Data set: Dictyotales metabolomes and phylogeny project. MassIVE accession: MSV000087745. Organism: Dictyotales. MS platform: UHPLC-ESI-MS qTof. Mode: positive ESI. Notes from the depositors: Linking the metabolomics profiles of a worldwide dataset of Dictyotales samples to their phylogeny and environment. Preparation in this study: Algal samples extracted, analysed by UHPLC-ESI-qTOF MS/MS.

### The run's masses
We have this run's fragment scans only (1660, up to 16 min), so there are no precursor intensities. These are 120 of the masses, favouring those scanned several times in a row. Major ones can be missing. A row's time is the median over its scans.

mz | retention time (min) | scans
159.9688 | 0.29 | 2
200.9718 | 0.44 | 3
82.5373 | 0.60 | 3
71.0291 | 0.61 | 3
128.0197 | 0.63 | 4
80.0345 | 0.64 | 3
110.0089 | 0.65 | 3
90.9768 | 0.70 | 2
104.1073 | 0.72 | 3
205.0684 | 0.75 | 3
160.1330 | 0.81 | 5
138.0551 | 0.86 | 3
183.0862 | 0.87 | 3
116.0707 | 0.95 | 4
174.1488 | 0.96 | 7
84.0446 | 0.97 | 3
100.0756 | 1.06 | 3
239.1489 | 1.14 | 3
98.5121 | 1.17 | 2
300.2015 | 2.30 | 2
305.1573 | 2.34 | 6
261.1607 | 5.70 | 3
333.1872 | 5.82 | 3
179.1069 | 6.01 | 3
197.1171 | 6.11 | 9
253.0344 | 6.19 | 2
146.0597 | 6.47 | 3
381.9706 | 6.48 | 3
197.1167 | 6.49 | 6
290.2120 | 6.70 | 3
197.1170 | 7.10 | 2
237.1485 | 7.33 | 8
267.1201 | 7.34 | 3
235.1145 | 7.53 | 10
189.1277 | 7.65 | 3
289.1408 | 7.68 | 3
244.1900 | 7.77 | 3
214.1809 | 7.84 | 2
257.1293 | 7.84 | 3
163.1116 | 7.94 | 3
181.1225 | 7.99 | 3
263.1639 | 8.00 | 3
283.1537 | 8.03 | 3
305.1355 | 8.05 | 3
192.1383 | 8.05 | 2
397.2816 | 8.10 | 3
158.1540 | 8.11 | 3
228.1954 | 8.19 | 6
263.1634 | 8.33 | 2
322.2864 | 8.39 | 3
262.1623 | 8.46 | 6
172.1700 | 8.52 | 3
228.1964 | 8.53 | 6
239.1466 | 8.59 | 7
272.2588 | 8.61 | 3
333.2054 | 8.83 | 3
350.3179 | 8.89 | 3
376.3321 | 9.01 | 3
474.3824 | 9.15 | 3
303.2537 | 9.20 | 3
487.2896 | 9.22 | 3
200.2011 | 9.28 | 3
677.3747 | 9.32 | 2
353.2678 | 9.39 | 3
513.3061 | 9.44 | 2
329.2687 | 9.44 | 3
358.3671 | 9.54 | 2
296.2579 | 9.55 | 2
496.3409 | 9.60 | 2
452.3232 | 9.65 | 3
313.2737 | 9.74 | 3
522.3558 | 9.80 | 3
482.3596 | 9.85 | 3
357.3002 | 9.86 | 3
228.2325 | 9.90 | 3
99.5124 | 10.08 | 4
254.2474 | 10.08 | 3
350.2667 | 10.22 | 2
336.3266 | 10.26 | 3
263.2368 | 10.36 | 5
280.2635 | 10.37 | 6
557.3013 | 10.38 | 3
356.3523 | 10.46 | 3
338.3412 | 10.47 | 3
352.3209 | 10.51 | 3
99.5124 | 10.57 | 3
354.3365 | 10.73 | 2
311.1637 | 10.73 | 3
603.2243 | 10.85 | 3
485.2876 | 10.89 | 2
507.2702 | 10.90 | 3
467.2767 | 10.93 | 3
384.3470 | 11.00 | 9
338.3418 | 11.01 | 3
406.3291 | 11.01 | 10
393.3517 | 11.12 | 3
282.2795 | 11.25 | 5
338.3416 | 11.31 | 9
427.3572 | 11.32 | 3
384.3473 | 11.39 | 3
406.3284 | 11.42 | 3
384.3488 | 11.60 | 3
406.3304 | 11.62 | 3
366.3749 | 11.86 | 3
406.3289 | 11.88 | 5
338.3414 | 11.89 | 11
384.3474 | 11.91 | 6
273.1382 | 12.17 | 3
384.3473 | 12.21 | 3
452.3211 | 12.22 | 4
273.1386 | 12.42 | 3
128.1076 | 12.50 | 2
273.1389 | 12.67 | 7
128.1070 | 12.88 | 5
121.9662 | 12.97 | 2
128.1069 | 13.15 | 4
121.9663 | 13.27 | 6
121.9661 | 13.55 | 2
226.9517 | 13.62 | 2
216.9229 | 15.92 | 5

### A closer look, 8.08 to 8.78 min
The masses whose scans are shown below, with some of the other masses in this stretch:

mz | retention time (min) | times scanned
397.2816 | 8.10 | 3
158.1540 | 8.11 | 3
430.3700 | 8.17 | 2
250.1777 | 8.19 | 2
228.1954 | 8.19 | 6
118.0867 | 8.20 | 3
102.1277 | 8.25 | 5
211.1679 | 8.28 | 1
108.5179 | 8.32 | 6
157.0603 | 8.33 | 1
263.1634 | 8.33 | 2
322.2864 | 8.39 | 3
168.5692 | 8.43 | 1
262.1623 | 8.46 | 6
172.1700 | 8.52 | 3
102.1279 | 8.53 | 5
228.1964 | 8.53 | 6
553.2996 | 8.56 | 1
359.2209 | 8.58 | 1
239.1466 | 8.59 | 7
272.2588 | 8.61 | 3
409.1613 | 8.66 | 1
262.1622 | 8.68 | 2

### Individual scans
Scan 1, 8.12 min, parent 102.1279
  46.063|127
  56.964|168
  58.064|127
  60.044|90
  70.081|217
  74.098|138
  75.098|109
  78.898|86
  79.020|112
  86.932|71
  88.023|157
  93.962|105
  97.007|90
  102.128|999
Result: The ion is C6H16N+. A better scan would help confirm this. Some main peaks are unassigned, so the spectrum may be mixed.

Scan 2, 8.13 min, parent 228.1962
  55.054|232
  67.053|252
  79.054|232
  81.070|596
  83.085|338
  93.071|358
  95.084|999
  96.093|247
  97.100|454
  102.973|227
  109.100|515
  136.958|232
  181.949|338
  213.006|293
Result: Tentative composition C13H26NO2+. Some main peaks are unassigned, so the spectrum may be mixed.

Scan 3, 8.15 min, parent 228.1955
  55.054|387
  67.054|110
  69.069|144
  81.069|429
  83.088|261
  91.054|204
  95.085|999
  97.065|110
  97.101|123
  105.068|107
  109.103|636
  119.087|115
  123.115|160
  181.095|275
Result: The ion is C13H26NO2+.
Fragment ions: 97.101 C7H13+ | 97.065 C6H9O+ | 95.085 C7H11+ | 91.054 C7H7+ | 81.069 C6H9+ | 69.069 C5H9+ | 67.054 C5H7+ | 55.054 C4H7+

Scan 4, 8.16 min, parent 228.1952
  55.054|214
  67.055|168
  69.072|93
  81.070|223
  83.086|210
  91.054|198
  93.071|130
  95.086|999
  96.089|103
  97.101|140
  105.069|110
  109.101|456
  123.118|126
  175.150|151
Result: The ion is C13H26NO2+.
Fragment ions: 109.101 C8H13+ | 105.069 C8H9+ | 97.101 C7H13+ | 95.086 C7H11+ | 91.054 C7H7+ | 83.086 C6H11+ | 81.070 C6H9+ | 67.055 C5H7+ | 55.054 C4H7+

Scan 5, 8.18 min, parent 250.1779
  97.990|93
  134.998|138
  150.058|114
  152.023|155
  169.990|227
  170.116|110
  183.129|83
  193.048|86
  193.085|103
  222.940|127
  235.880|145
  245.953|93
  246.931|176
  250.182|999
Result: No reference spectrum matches. No confident formula.

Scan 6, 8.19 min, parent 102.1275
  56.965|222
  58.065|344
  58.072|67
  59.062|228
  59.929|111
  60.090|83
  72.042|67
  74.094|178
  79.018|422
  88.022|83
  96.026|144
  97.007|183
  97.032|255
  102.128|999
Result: Ion C6H16N+, likely [M+H]+ of C6H15N; structure open. Some main peaks are unassigned, so the spectrum may be mixed.

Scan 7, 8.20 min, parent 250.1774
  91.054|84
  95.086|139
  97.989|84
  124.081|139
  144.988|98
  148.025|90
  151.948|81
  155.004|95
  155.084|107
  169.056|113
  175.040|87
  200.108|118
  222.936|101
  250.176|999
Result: The ion is C13H25NNaO2+. This ion alone may not settle the call.

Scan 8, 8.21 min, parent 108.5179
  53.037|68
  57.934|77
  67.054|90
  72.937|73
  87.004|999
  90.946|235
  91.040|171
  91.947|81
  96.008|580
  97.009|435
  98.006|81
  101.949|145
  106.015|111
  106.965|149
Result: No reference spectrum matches. No confident formula.

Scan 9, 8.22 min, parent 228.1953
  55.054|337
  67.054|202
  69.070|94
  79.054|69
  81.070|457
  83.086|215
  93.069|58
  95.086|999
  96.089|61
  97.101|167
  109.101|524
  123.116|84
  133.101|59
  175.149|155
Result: The ion is C13H26NO2+.
Fragment ions: 175.149 C13H19+ | 133.101 C10H13+ | 123.116 C9H15+ | 109.101 C8H13+ | 97.101 C7H13+ | 95.086 C7H11+ | 93.069 C7H9+ | 83.086 C6H11+ | 81.070 C6H9+ | 79.054 C6H7+ | 69.070 C5H9+ | 67.054 C5H7+ | 55.054 C4H7+

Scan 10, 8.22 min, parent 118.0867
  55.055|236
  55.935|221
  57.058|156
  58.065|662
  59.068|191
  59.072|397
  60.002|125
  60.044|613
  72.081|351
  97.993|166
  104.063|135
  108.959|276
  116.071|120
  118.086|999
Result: Tentative composition C5H12NO2+.
Fragment ions: 118.086 C5H12NO2+ precursor | 72.081 C4H10N+ | 60.044 C2H6NO+ | 58.065 C3H8N+ | 55.055 C4H7+

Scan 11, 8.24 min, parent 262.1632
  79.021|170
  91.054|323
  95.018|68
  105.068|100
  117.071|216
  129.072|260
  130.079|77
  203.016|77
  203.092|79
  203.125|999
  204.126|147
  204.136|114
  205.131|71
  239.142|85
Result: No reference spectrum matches. No confident formula. Small ions: 91.054 C7H7+. Commonly read as 91.054 (benzyl or tropylium), though other structures fit.

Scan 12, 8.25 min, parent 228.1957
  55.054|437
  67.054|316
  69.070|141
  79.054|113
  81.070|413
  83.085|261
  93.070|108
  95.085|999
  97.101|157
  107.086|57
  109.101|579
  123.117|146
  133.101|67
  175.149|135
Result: The ion is C13H26NO2+.
Fragment ions: 175.149 C13H19+ | 133.101 C10H13+ | 123.117 C9H15+ | 109.101 C8H13+ | 107.086 C8H11+ | 97.101 C7H13+ | 95.085 C7H11+ | 93.070 C7H9+ | 83.085 C6H11+ | 81.070 C6H9+ | 79.054 C6H7+ | 69.070 C5H9+ | 67.054 C5H7+ | 55.054 C4H7+

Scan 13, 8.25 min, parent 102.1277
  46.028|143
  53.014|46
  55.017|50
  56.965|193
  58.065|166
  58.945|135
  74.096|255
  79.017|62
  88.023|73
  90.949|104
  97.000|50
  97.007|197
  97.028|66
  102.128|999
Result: Ion C6H16N+, likely [M+H]+ of C6H15N; structure open.

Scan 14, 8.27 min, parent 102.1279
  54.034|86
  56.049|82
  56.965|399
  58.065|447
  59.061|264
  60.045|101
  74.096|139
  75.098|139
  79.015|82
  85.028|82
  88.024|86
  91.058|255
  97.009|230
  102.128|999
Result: Tentatively Triethylamine, CCN(CC)CC (C6H15N, [M+H]+).

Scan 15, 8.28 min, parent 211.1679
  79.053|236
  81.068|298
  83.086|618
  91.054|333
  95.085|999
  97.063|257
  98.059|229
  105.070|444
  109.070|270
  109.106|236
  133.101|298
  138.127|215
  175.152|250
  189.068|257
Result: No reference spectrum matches. No confident formula. Small ions: 138.127 C9H16N+, 95.085 C7H11+, 79.053 C6H7+.

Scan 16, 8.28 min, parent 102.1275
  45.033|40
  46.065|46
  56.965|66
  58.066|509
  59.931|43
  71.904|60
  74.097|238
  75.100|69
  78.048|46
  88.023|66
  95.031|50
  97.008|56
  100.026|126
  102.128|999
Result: Ion C6H16N+, likely [M+H]+ of C6H15N; structure open.
Structure candidates for C6H15N [M+H]+, most likely first: Triethylamine, CCN(CC)CC 36% | hexylamine, CCCCCCN 29% | methanidyl(pentan-2-yl)azanium, [CH2-][NH2+]C(C)CCC 10% | none of these 25%
Fragment ions: 102.128 C6H16N+ precursor | 74.097 C4H12N+ | 58.066 C3H8N+ | 46.065 C2H8N+

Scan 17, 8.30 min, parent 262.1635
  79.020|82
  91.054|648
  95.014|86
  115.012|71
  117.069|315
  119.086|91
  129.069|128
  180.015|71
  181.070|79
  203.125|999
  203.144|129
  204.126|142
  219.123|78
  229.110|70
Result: Tentative composition C12H24NO5+. The call may need more than this one scan. Some main peaks are unassigned, so the spectrum may be mixed.

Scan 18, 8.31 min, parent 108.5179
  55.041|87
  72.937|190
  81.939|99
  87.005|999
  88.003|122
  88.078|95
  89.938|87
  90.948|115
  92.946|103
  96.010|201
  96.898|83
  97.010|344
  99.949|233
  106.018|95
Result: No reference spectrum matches. No confident formula.

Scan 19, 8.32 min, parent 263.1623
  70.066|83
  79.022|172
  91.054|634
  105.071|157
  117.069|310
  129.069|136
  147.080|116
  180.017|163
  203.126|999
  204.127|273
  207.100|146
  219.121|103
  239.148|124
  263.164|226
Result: Tentative composition C16H23O3+. A better scan would help confirm this.

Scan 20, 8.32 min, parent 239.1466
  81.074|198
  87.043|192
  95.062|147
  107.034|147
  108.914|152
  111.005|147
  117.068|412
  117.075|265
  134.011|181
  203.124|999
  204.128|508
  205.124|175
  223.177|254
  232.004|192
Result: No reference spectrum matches. No confident formula. Small ions: 107.034 C3H7O4+.

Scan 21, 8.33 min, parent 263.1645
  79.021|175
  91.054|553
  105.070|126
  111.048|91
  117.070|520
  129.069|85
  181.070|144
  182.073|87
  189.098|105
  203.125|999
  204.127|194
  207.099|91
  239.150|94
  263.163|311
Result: Tentative composition C16H23O3+.

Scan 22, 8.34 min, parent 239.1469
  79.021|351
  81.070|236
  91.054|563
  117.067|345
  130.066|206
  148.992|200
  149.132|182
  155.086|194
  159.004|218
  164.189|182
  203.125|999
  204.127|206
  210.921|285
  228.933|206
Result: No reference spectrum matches. No confident formula. Small ions: 149.132 C11H17+, 91.054 C7H7+, 81.070 C6H9+. Commonly read as 91.054 (benzyl or tropylium), though other structures fit.

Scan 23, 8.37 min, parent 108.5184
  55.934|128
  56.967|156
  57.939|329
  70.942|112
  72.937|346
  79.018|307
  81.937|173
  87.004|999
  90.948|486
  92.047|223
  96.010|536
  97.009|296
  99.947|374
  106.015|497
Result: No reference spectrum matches. No confident formula.

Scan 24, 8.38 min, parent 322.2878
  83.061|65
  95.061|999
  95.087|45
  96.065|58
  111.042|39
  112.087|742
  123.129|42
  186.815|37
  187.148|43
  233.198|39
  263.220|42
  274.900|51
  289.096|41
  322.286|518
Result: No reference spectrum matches. No confident formula. Small ions: 95.061 C5H7N2+, 83.061 C4H7N2+.

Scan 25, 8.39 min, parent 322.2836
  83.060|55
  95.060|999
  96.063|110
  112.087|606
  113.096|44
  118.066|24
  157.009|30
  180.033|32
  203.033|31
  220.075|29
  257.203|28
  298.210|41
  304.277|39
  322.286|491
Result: Ion C19H36N3O+, likely [M+H]+ of C19H35N3O; structure open.
Structure candidates for C19H35N3O [M+H]+, most likely first: histamine-C14:0, CCCCCCCCCCCCCC(=O)NCCc1ncc[nH]1 17% | none of these 83%
Fragment ions: 322.286 C19H36N3O+ precursor | 113.096 C7H13O+ | 112.087 C5H10N3+ | 95.060 C5H7N2+ | 83.060 C4H7N2+

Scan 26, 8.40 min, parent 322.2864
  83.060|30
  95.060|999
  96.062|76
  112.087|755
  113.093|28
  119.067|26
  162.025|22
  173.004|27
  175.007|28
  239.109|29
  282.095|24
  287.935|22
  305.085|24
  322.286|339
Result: Level 2: histamine-C14:0 | C19H35N3O | [M+H]+ | CCCCCCCCCCCCCC(=O)NCCc1ncc[nH]1 The spectrum does not place double bonds or branches.
Fragment ions: 322.286 C19H36N3O+ precursor | 112.087 C5H10N3+ | 95.060 C5H7N2+ | 83.060 C4H7N2+

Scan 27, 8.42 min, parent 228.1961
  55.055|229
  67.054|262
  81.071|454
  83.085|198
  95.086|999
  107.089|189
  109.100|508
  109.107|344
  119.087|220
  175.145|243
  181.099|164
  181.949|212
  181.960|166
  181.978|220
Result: The ion is C13H26NO2+.

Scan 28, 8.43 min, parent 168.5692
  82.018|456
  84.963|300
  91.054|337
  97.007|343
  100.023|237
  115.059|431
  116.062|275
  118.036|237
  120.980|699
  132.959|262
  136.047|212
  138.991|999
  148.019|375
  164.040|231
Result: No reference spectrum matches. No confident formula.

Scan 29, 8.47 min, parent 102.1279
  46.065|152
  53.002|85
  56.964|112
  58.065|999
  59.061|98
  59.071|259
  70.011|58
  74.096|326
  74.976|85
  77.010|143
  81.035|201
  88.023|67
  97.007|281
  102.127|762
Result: Ion C6H16N+, likely [M+H]+ of C6H15N; structure open.
Structure candidates for C6H15N [M+H]+, most likely first: hexylamine, CCCCCCN 39% | Triethylamine, CCN(CC)CC 23% | none of these 38%
Fragment ions: 102.127 C6H16N+ precursor | 74.096 C4H12N+ | 58.065 C3H8N+ | 46.065 C2H8N+

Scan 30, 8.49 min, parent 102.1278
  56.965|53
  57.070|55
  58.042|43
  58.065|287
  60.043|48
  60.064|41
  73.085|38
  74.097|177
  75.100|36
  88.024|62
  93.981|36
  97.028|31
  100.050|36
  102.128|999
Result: Ion C6H16N+, likely [M+H]+ of C6H15N; structure open.
Structure candidates for C6H15N [M+H]+, most likely first: Triethylamine, CCN(CC)CC 36% | hexylamine, CCCCCCN 9% | N,N-dimethylbutylamine, CCCCN(C)C 3% | none of these 52%
Fragment ions: 102.128 C6H16N+ precursor | 74.097 C4H12N+ | 58.065 C3H8N+ | 57.070 C4H9+

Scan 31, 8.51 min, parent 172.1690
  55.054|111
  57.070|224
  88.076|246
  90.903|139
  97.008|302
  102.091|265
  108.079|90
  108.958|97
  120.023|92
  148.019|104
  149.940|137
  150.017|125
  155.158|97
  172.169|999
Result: Ion C10H22NO+, likely [M+H]+ of C10H21NO; structure open.

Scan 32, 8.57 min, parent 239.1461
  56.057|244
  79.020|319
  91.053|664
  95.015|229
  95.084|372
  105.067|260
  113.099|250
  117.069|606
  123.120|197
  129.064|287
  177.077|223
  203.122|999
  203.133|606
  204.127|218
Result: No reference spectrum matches. No confident formula. Small ions: 91.053 C7H7+. Commonly read as 91.053 (benzyl or tropylium), though other structures fit.

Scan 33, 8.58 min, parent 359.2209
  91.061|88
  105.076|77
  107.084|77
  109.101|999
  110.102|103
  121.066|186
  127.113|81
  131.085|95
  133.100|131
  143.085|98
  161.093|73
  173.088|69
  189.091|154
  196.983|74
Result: The ion is C22H31O4+.
Fragment ions: 189.091 C12H13O2+ | 143.085 C11H11+ | 133.100 C10H13+ | 131.085 C10H11+ | 109.101 C8H13+

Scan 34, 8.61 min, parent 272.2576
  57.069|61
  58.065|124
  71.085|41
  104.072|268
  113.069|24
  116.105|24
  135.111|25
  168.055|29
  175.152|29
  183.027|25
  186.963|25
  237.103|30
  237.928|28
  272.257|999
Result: Ion C16H34NO2+, likely [M+H]+ of C16H33NO2; structure open.

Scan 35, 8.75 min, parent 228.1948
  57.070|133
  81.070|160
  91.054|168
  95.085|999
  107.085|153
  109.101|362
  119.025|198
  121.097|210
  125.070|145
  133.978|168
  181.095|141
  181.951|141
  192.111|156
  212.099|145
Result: Tentative composition C13H26NO2+.

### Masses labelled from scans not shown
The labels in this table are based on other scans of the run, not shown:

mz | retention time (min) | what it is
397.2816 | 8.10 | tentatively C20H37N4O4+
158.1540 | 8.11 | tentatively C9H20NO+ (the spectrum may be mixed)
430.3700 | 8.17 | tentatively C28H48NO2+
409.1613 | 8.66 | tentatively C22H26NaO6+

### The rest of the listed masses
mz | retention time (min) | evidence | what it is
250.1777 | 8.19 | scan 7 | probably C13H25NNaO2+
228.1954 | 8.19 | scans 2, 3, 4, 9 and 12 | tentatively C13H26NO2+ (the spectrum may be mixed)
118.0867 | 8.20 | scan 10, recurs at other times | tentatively C5H12NO2+ (perhaps background, or a peak's tail)
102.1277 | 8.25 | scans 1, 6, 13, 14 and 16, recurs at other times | tentatively Triethylamine, C6H15N [M+H]+, usually a lab contaminant (perhaps background, or a peak's tail)
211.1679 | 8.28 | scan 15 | unlabelled
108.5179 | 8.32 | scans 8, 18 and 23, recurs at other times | unlabelled (perhaps background, or a peak's tail)
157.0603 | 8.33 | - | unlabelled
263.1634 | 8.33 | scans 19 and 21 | tentatively C16H23O3+
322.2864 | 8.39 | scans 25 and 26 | putatively histamine-C14:0 or an isomer, C19H35N3O [M+H]+
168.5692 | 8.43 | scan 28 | unlabelled
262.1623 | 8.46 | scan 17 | tentatively C12H24NO5+ (the spectrum may be mixed)
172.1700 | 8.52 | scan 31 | probably C10H21NO [M+H]+
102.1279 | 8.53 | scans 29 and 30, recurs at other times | probably C6H15N [M+H]+ (perhaps background, or a peak's tail)
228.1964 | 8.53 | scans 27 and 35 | probably C13H26NO2+
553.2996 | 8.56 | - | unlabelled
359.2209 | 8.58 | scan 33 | C22H31O4+
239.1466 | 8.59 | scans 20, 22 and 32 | unlabelled
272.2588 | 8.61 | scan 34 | probably C16H33NO2 [M+H]+
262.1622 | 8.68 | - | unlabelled